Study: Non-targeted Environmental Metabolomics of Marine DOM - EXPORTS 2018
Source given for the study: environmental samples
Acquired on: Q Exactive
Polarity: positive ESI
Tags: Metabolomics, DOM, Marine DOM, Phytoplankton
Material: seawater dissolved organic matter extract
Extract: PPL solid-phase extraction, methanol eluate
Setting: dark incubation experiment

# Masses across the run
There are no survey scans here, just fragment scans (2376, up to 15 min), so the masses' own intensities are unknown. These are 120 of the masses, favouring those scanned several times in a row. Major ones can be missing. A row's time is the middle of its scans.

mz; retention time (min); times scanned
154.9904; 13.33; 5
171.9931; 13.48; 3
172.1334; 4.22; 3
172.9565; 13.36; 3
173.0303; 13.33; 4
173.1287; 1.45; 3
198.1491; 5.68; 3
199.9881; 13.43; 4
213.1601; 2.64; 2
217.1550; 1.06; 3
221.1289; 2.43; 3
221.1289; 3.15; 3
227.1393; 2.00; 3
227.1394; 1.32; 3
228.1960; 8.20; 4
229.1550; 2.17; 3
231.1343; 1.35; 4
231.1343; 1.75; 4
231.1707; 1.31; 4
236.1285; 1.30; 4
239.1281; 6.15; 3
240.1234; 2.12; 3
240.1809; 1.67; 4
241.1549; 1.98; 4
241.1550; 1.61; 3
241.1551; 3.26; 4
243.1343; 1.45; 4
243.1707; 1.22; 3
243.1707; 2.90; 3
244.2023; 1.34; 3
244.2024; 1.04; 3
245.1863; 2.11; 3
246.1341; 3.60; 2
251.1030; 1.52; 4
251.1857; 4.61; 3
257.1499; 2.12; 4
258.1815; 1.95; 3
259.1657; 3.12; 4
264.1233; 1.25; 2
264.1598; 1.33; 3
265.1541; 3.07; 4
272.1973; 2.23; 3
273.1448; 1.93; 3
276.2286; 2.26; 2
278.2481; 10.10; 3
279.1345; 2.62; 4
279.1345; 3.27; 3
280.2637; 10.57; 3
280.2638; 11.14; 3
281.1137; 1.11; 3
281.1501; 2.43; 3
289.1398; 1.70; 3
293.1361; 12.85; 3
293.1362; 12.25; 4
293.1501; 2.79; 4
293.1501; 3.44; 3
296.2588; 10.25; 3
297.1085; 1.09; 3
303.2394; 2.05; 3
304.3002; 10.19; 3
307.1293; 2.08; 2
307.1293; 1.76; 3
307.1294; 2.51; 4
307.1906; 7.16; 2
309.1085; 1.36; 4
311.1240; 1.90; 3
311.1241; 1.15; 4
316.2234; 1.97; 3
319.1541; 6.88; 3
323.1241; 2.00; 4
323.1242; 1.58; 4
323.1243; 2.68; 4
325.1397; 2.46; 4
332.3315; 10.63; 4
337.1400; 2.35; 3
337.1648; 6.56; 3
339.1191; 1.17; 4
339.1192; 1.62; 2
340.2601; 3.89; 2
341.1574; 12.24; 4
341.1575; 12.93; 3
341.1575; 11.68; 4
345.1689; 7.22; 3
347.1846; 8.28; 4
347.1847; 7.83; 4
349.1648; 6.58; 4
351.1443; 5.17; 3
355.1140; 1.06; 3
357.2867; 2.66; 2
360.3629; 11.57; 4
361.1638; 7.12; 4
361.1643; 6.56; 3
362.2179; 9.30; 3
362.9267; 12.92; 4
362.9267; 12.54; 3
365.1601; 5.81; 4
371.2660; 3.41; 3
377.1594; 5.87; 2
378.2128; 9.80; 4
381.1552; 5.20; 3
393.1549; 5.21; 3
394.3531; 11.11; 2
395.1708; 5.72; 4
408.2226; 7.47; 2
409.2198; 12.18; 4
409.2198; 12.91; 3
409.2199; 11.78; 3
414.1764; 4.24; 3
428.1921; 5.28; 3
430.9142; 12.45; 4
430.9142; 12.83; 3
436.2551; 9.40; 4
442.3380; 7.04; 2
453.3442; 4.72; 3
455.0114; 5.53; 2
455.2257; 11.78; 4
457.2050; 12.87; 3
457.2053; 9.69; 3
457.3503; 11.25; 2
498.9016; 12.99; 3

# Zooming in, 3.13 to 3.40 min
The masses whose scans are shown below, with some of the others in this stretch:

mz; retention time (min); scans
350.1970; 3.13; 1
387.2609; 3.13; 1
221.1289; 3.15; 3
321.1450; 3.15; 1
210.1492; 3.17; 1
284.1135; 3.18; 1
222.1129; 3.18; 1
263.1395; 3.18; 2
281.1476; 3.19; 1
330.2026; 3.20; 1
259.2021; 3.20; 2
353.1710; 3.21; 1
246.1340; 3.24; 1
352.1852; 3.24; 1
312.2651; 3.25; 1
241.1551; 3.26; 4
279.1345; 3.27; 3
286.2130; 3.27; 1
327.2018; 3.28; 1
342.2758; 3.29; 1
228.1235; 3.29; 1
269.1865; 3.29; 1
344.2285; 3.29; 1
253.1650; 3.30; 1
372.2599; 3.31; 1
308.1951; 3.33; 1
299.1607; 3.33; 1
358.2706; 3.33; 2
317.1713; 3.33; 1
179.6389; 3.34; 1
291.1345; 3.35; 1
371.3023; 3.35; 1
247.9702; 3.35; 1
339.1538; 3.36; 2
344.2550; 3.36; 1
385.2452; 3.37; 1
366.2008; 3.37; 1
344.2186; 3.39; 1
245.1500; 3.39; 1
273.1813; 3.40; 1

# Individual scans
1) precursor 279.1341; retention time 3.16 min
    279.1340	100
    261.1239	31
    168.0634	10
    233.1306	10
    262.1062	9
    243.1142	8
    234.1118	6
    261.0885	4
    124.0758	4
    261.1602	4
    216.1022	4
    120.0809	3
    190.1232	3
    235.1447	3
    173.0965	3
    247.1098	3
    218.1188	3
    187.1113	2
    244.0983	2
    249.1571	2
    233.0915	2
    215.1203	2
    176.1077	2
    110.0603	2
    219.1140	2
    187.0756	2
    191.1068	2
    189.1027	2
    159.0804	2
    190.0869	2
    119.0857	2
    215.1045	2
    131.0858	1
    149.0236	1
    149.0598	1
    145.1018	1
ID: The ion is C14H19N2O4+.

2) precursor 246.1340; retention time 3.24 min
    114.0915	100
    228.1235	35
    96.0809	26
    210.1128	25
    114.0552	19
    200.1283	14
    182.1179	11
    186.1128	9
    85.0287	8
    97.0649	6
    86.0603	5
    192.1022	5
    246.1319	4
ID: Ion C11H20NO5+, likely [M+H]+ of C11H19NO5; structure open. (p = 1.00). Likely class: Fatty Acyls.
Ranked candidates for C11H19NO5 [M+H]+: 6-(4-carboxybutanoylamino)hexanoic acid, O=C(O)CCCCCNC(=O)CCCC(=O)O (in silico) (19%); other (81%)
Peak formulas, by exact mass: 85.0287: C4H5O2+ (C7H15NO3 lost); 86.0603: C4H8NO+ (C7H12O4 lost); 96.0809: C6H10N+ (C5H10O5 lost); 97.0649: C6H9O+ (C5H11NO4 lost); 114.0552: C5H8NO2+ (C6H12O3 lost); 114.0915: C6H12NO+ (C5H8O4 lost); 182.1179: C10H16NO2+ (CH2O2 + H2O lost); 186.1128: C9H16NO3+ (C2H4O2 lost); 192.1022: C11H14NO2+ (3 H2O lost); 200.1283: C10H18NO3+ (CH2O2 lost); 210.1128: C11H16NO3+ (2 H2O lost); 228.1235: C11H18NO4+ (H2O lost); 246.1319: C11H20NO5+ precursor

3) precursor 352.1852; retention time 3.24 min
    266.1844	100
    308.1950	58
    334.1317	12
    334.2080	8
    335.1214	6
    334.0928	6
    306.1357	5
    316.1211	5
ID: Ion formula probably C15H27N3NaO5+. Another ion of the same compound would help confirm this. (p = 0.87).
Peak formulas, by exact mass: 266.1844: C12H25N3NaO2+ (C3H2O3 lost); 308.1950: C14H27N3NaO3+ (CO2 lost)

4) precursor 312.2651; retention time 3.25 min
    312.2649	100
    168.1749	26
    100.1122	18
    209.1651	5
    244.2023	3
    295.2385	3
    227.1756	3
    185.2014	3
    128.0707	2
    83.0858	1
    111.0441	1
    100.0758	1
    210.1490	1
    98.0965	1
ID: The ion is C17H34N3O2+. (p = 0.97).
Peak formulas, by exact mass: 83.0858: C6H11+; 98.0965: C6H12N+; 100.0758: C5H10NO+; 100.1122: C6H14N+; 111.0441: C6H7O2+; 128.0707: C6H10NO2+ (C11H24N2 lost); 168.1749: C11H22N+ (C6H12N2O2 lost); 185.2014: C11H25N2+ (C6H9NO2 lost); 209.1651: C12H21N2O+ (C5H13NO lost); 210.1490: C12H20NO2+ (C5H14N2 lost); 227.1756: C12H23N2O2+ (C5H11N lost); 244.2023: C12H26N3O2+ (C5H8 lost); 295.2385: C17H31N2O2+ (NH3 lost); 312.2649: C17H34N3O2+ precursor

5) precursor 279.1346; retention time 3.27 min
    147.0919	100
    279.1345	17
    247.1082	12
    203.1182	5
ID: [M+H]+ of C14H18N2O4, probably alpha-ribazole, Cc1cc2ncn(C3OC(CO)C(O)C3O)c2cc1C. (p = 0.81).
Ranked candidates for C14H18N2O4 [M+H]+: alpha-ribazole, Cc1cc2ncn(C3OC(CO)C(O)C3O)c2cc1C (81%); other (19%)
Peak formulas, by exact mass: 147.0919: C9H11N2+ (*n1cnc2cc(C)c(C)cc21); 203.1182: C12H15N2O+ (C2H4O3 lost); 247.1082: C13H15N2O3+ (CH4O lost); 279.1345: C14H19N2O4+ precursor

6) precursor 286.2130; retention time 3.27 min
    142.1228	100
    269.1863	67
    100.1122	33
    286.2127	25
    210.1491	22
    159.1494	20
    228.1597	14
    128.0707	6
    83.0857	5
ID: Ion C14H28N3O3+, likely [M+H]+ of C14H27N3O3; structure open. (p = 0.85).
Ranked candidates for C14H27N3O3 [M+H]+: CC(=O)NCCCCCCNC(=O)CCCCC(N)=O (in silico) (19%); other (81%)
Peak formulas, by exact mass: 83.0857: C6H11+; 100.1122: C6H14N+ (C8H14N2O3 lost); 128.0707: C6H10NO2+ (C8H18N2O lost); 142.1228: C8H16NO+ (C6H12N2O2 lost); 159.1494: C8H19N2O+ (C6H9NO2 lost); 210.1491: C12H20NO2+ (C2H8N2O lost); 228.1597: C12H22NO3+ (C2H6N2 lost); 269.1863: C14H25N2O3+ (NH3 lost); 286.2127: C14H28N3O3+ precursor

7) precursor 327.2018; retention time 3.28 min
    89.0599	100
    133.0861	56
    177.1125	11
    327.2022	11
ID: The ion is C14H31O8+. (p = 1.00).
Peak formulas, by exact mass: 89.0599: C4H9O2+; 133.0861: C6H13O3+ (C8H18O5 lost); 177.1125: C8H17O4+ (C6H14O4 lost); 327.2022: C14H31O8+ precursor

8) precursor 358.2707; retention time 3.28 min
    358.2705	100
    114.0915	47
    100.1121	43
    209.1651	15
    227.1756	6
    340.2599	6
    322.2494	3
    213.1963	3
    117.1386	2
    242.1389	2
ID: Ion C18H36N3O4+, likely [M+H]+ of C18H35N3O4; structure open. (p = 0.97).
Ranked candidates for C18H35N3O4 [M+H]+: 6-[6-(6-aminohexanoylamino)hexanoylamino]hexanoic acid, NCCCCCC(=O)NCCCCCC(=O)NCCCCCC(=O)O (6%); NCCCCCCNC(=O)CCCCC(=O)NCCCCCC(=O)O (in silico) (5%); other (89%)
Peak formulas, by exact mass: 100.1121: C6H14N+; 114.0915: C6H12NO+; 117.1386: C6H17N2+; 209.1651: C12H21N2O+ (C6H15NO3 lost); 213.1963: C12H25N2O+ (C6H11NO3 lost); 227.1756: C12H23N2O2+ (C6H13NO2 lost); 242.1389: C12H20NO4+ (C6H16N2 lost); 322.2494: C18H32N3O2+ (2 H2O lost); 340.2599: C18H34N3O3+ (H2O lost); 358.2705: C18H36N3O4+ precursor

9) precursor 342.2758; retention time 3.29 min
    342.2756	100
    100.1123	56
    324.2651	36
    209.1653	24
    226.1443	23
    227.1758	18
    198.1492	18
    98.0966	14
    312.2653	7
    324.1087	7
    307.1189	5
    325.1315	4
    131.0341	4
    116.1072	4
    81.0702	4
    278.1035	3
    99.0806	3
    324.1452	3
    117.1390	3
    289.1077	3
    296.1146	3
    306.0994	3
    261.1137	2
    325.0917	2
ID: Ion C18H36N3O3+, likely [M+H]+ of C18H35N3O3; structure open. (p = 0.89).
Peak formulas, by exact mass: 81.0702: C6H9+; 98.0966: C6H12N+; 99.0806: C6H11O+; 100.1123: C6H14N+; 116.1072: C6H14NO+; 117.1390: C6H17N2+; 198.1492: C11H20NO2+ (C7H16N2O lost); 209.1653: C12H21N2O+ (C6H15NO2 lost); 226.1443: C12H20NO3+ (C6H16N2 lost); 227.1758: C12H23N2O2+ (C6H13NO lost); 312.2653: C17H34N3O2+ (CH2O lost); 324.2651: C18H34N3O2+ (H2O lost); 342.2756: C18H36N3O3+ precursor

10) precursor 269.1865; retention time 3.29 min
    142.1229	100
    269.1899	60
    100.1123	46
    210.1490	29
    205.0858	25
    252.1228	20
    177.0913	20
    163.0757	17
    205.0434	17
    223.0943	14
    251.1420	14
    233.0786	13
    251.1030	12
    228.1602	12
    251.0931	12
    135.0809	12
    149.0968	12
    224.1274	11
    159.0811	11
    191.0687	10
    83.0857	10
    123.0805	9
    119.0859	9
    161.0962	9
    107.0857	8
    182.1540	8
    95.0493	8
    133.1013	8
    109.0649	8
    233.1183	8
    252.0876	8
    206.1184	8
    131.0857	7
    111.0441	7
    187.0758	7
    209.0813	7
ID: Appears at about the same time as scan 6, and together they fit one molecule, C14H27N3O3, as [M+H]+ there and [M+H-NH3]+ here. Going by this scan only: Fragments with one fitting formula: 142.1229 C8H16NO+, 135.0809 C9H11O+, 133.1013 C10H13+, 131.0857 C10H11+, 119.0859 C9H11+, 111.0441 C6H7O2+, 109.0649 C7H9O+, 107.0857 C8H11+, 100.1123 C6H14N+, 95.0493 C6H7O+, 83.0857 C6H11+. Ranked ion formulas (unconfirmed): C14H25N2O3+ 0.26.

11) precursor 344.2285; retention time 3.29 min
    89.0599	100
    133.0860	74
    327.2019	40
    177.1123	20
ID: [M+NH4]+ of C14H30O8: heptaethylene glycol, OCCOCCOCCOCCOCCOCCOCCO. (p = 0.96).
Ranked candidates for C14H30O8 [M+NH4]+: heptaethylene glycol, OCCOCCOCCOCCOCCOCCOCCO (96%); other (4%)
Peak formulas, by exact mass: 89.0599: C4H9O2+ (*CCOCCO); 133.0860: C6H13O3+ (*CCOCCOCCO); 177.1123: C8H17O4+ (*CCOCCOCCOCCO); 327.2019: C14H31O8+ (NH3 lost)

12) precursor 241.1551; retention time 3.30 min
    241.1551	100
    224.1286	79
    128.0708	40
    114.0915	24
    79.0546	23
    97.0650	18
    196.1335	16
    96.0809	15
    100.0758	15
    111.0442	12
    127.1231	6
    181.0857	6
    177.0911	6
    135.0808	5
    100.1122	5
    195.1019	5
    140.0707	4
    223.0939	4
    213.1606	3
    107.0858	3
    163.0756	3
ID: The ion is C12H21N2O3+. (p = 0.97).
Peak formulas, by exact mass: 79.0546: C6H7+ (C6H14N2O3 lost); 96.0809: C6H10N+ (C6H11NO3 lost); 97.0650: C6H9O+ (C6H12N2O2 lost); 100.0758: C5H10NO+ (C7H11NO2 lost); 100.1122: C6H14N+ (C6H7NO3 lost); 107.0858: C8H11+ (C4H10N2O3 lost); 111.0442: C6H7O2+ (C6H14N2O lost); 114.0915: C6H12NO+ (C6H9NO2 lost); 127.1231: C7H15N2+ (C5H6O3 lost); 128.0708: C6H10NO2+ (C6H11NO lost); 135.0808: C9H11O+ (C3H10N2O2 lost); 140.0707: C7H10NO2+ (C5H11NO lost); 163.0756: C10H11O2+; 177.0911: C11H13O2+; 181.0857: C10H13O3+ (C2H8N2 lost); 195.1019: C11H15O3+ (CH6N2 lost); 196.1335: C11H18NO2+ (CH3NO lost); 213.1606: C11H21N2O2+ (CO lost); 224.1286: C12H18NO3+ (NH3 lost); 241.1551: C12H21N2O3+ precursor

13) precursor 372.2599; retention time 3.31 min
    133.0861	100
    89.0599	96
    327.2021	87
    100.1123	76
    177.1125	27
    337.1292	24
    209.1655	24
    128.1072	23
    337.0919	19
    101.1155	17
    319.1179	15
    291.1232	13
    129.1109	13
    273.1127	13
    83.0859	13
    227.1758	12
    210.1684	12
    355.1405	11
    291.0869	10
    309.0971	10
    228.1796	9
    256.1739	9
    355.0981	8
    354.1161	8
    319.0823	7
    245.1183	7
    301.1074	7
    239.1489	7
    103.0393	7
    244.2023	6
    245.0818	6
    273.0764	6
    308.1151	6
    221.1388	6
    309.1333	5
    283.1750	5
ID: The ion is C16H38NO8+. (p = 0.96).
Peak formulas, by exact mass: 83.0859: C6H11+; 89.0599: C4H9O2+; 103.0393: C4H7O3+; 133.0861: C6H13O3+; 177.1125: C8H17O4+; 239.1489: C10H23O6+ (C6H15NO2 lost); 283.1750: C12H27O7+ (C4H11NO lost); 327.2021: C14H31O8+ (C2H7N lost)

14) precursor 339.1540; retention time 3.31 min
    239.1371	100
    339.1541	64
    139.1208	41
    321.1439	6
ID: [M+Na]+ of C14H24N2O6, probably O=C(O)CCC(=O)NCCCCCCNC(=O)CCC(=O)O. (p = 0.71).
Ranked candidates for C14H24N2O6 [M+Na]+: O=C(O)CCC(=O)NCCCCCCNC(=O)CCC(=O)O (71%); other (29%)
Peak formulas, by exact mass: 139.1208: C6H16N2Na+; 239.1371: C10H20N2NaO3+ (C4H4O3 lost); 339.1541: C14H24N2NaO6+ precursor

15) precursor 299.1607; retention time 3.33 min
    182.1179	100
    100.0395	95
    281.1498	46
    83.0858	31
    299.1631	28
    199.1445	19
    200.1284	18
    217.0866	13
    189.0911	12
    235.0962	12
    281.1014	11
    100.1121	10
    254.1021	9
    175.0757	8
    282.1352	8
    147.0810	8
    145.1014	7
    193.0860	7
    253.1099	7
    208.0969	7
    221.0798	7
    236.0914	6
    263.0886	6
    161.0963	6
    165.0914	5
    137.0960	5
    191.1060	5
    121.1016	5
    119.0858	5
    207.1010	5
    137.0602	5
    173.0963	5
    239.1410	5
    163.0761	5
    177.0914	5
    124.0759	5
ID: Ion formula probably C14H23N2O5+. (p = 0.89).
Peak formulas, by exact mass: 83.0858: C6H11+; 100.0395: C4H6NO2+ (C10H17NO3 lost); 100.1121: C6H14N+ (C8H9NO5 lost); 119.0858: C9H11+ (C5H12N2O5 lost); 121.1016: C9H13+ (C5H10N2O5 lost); 124.0759: C7H10NO+ (C7H13NO4 lost); 137.0602: C8H9O2+ (C6H14N2O3 lost); 137.0960: C9H13O+ (C5H10N2O4 lost); 145.1014: C11H13+ (C3H10N2O5 lost); 147.0810: C10H11O+ (C4H12N2O4 lost); 161.0963: C11H13O+ (C3H10N2O4 lost); 163.0761: C10H11O2+ (C4H12N2O3 lost); 165.0914: C10H13O2+ (C4H10N2O3 lost); 173.0963: C12H13O+; 175.0757: C11H11O2+; 177.0914: C11H13O2+ (C3H10N2O3 lost); 182.1179: C10H16NO2+ (C4H7NO3 lost); 189.0911: C12H13O2+; 191.1060: C12H15O2+ (C2H8N2O3 lost); 193.0860: C11H13O3+ (C3H10N2O2 lost); 199.1445: C10H19N2O2+ (C4H4O3 lost); 200.1284: C10H18NO3+ (C4H5NO2 lost); 207.1010: C12H15O3+ (C2H8N2O2 lost); 208.0969: C11H14NO3+ (C3H9NO2 lost); 217.0866: C13H13O3+; 235.0962: C13H15O4+; 236.0914: C12H14NO4+; 254.1021: C12H16NO5+ (C2H7N lost); 281.1498: C14H21N2O4+ (H2O lost); 299.1631: C14H23N2O5+ precursor

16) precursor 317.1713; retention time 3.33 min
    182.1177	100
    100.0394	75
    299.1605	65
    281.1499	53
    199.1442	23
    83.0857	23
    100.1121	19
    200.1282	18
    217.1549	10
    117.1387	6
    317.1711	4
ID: Comes out with scan 14, and the two masses fit one molecule, C14H24N2O6, as [M+Na]+ there and [M+H]+ here. [M+H]+ of C14H24N2O6, probably O=C(O)CCC(=O)NCCCCCCNC(=O)CCC(=O)O. (p = 0.71). Likely class: Carboxylic acids and derivatives.
Ranked candidates for C14H24N2O6 [M+H]+: O=C(O)CCC(=O)NCCCCCCNC(=O)CCC(=O)O (71%); other (29%)
Peak formulas, by exact mass: 83.0857: C6H11+; 100.0394: C4H6NO2+; 100.1121: C6H14N+; 117.1387: C6H17N2+; 182.1177: C10H16NO2+ (C4H9NO4 lost); 199.1442: C10H19N2O2+ (C4H6O4 lost); 200.1282: C10H18NO3+ (*CCCCCCNC(=O)CCC(=O)O); 217.1549: C10H21N2O3+ (*NCCCCCCNC(=O)CCC(=O)O); 281.1499: C14H21N2O4+ (2 H2O lost); 299.1605: C14H23N2O5+ (H2O lost); 317.1711: C14H25N2O6+ precursor

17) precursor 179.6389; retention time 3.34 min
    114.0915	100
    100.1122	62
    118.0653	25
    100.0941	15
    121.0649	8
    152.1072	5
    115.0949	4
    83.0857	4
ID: No confident match or formula.

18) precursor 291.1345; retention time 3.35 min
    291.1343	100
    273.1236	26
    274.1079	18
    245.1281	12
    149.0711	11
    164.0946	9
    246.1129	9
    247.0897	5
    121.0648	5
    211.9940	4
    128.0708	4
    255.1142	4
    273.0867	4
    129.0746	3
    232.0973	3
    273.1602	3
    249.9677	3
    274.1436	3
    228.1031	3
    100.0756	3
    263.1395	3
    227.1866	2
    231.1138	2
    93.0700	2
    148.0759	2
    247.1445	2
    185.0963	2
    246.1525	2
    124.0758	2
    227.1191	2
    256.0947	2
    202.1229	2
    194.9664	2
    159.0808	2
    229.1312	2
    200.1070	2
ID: The ion is C15H19N2O4+. (p = 0.96).
Peak formulas, by exact mass: 93.0700: C7H9+ (C8H10N2O4 lost); 100.0756: C5H10NO+ (C10H9NO3 lost); 121.0648: C8H9O+ (C7H10N2O3 lost); 124.0758: C7H10NO+ (C8H9NO3 lost); 128.0708: C6H10NO2+ (C9H9NO2 lost); 148.0759: C9H10NO+ (C6H9NO3 lost); 149.0711: C8H9N2O+ (C7H10O3 lost); 159.0808: C11H11O+ (C4H8N2O3 lost); 164.0946: C9H12N2O+•; 185.0963: C13H13O+ (C2H6N2O3 lost); 200.1070: C13H14NO+ (C2H5NO3 lost); 202.1229: C13H16NO+ (C2H3NO3 lost); 227.1191: C14H15N2O+ (CH2O2 + H2O lost); 228.1031: C14H14NO2+ (CH5NO2 lost); 231.1138: C13H15N2O2+ (C2H4O2 lost); 232.0973: C13H14NO3+ (C2H5NO lost); 245.1281: C14H17N2O2+ (CH2O2 lost); 246.1129: C14H16NO3+ (CH3NO lost); 247.1445: C14H19N2O2+ (CO2 lost); 263.1395: C14H19N2O3+ (CO lost); 273.1236: C15H17N2O3+ (H2O lost); 274.1079: C15H16NO4+ (NH3 lost); 291.1343: C15H19N2O4+ precursor

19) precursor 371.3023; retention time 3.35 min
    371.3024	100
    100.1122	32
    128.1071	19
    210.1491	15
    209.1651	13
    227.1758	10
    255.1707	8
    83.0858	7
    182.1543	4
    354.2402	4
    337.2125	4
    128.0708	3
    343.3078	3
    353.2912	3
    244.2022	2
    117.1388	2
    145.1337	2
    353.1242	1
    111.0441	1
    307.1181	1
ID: Ion C19H39N4O3+, likely [M+H]+ of C19H38N4O3; structure open. (p = 0.92).
Peak formulas, by exact mass: 83.0858: C6H11+; 100.1122: C6H14N+; 111.0441: C6H7O2+; 117.1388: C6H17N2+; 128.0708: C6H10NO2+; 128.1071: C7H14NO+; 145.1337: C7H17N2O+; 182.1543: C11H20NO+ (C8H19N3O2 lost); 209.1651: C12H21N2O+ (C7H18N2O2 lost); 210.1491: C12H20NO2+ (C7H19N3O lost); 227.1758: C12H23N2O2+ (C7H16N2O lost); 244.2022: C12H26N3O2+ (C7H13NO lost); 255.1707: C13H23N2O3+ (C6H16N2 lost); 343.3078: C18H39N4O2+ (CO lost); 353.2912: C19H37N4O2+ (H2O lost); 371.3024: C19H39N4O3+ precursor

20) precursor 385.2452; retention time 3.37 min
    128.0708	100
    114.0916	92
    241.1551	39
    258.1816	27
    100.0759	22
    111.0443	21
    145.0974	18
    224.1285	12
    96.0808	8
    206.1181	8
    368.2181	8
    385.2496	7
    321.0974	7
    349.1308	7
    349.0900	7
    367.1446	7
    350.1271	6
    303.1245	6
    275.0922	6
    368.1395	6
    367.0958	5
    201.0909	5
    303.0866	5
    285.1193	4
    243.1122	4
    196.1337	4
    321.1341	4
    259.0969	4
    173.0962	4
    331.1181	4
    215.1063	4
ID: Ion C18H33N4O5+, likely [M+H]+ of C18H32N4O5; structure open. (p = 0.96).
Peak formulas, by exact mass: 96.0808: C6H10N+; 100.0759: C5H10NO+; 111.0443: C6H7O2+; 114.0916: C6H12NO+; 128.0708: C6H10NO2+; 145.0974: C6H13N2O2+; 173.0962: C12H13O+; 196.1337: C11H18NO2+ (C7H15N3O3 lost); 201.0909: C13H13O2+; 206.1181: C12H16NO2+ (C6H17N3O3 lost); 224.1285: C12H18NO3+ (C6H15N3O2 lost); 241.1551: C12H21N2O3+ (C6H12N2O2 lost); 258.1816: C12H24N3O3+ (C6H9NO2 lost); 285.1193: C11H17N4O5+ (C7H16 lost); 368.2181: C18H30N3O5+ (NH3 lost); 385.2496: C18H33N4O5+ precursor

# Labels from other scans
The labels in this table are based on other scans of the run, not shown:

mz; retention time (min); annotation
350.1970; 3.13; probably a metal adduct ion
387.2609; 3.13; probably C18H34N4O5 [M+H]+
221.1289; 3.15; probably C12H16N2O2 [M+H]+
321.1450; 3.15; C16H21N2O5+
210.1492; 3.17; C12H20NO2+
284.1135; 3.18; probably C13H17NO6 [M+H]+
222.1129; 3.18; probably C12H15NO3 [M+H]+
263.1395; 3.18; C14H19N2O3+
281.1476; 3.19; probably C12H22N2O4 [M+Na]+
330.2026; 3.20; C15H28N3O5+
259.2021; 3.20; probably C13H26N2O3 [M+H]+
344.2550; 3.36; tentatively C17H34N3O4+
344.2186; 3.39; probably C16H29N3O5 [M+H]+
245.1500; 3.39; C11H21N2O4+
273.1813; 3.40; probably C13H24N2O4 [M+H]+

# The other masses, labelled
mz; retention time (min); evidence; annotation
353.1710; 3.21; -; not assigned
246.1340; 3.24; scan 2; probably C11H19NO5 [M+H]+
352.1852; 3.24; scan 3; tentatively C15H27N3NaO5+
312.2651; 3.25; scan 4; C17H34N3O2+
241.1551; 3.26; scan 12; C12H21N2O3+
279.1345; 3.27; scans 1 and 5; likely alpha-ribazole, C14H18N2O4 [M+H]+
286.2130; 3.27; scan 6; probably C14H27N3O3 [M+H]+
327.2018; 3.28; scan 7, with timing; probably [M+H]+ of the molecule that gives 344.2285 (heptaethylene glycol), usually a lab contaminant
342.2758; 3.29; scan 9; probably C18H35N3O3 [M+H]+
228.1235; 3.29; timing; probably [M+H-H2O]+ of the molecule that gives 246.1340 (C11H19NO5)
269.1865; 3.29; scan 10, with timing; probably [M+H-NH3]+ of the molecule that gives 286.2130 (C14H27N3O3)
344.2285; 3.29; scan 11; heptaethylene glycol, C14H30O8 [M+NH4]+, usually a lab contaminant
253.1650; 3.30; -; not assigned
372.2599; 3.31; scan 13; C16H38NO8+
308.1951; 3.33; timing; probably [M+Na]+ of the molecule that gives 286.2130 (C14H27N3O3)
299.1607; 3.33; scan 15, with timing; probably [M+H-H2O]+ of the molecule that gives 317.1713 (likely O=C(O)CCC(=O)NCCCCCCNC(=O)CCC(=O)O), usually a lab contaminant
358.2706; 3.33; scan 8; probably C18H35N3O4 [M+H]+
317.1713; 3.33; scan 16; likely O=C(O)CCC(=O)NCCCCCCNC(=O)CCC(=O)O, C14H24N2O6 [M+H]+, usually a lab contaminant
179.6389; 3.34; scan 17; not assigned
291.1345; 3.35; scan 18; C15H19N2O4+
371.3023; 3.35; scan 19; probably C19H38N4O3 [M+H]+
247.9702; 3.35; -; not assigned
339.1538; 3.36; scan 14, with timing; probably [M+Na]+ of the molecule that gives 317.1713 (likely O=C(O)CCC(=O)NCCCCCCNC(=O)CCC(=O)O), usually a lab contaminant
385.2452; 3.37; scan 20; probably C18H32N4O5 [M+H]+
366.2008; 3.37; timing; probably [M+Na]+ of the molecule that gives 344.2186 (C16H29N3O5)

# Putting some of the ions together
- At 3.24 min, 2 masses probably come from one molecule, C11H19NO5: 246.1340 [M+H]+ and 228.1235 [M+H-H2O]+.
- At 3.27 min, 3 masses probably come from one molecule, C14H27N3O3: 286.2130 [M+H]+, 308.1951 [M+Na]+ and 269.1865 [M+H-NH3]+.
- At 3.29 min, 2 masses probably come from one molecule, heptaethylene glycol (C14H30O8), usually a lab contaminant: 344.2285 [M+NH4]+ and 327.2018 [M+H]+.
- At 3.33 min, 3 masses probably come from one molecule, likely O=C(O)CCC(=O)NCCCCCCNC(=O)CCC(=O)O (C14H24N2O6), usually a lab contaminant: 317.1713 [M+H]+, 339.1538 [M+Na]+ and 299.1607 [M+H-H2O]+.
- At 3.39 min, 2 masses probably come from one molecule, C16H29N3O5: 344.2186 [M+H]+ and 366.2008 [M+Na]+.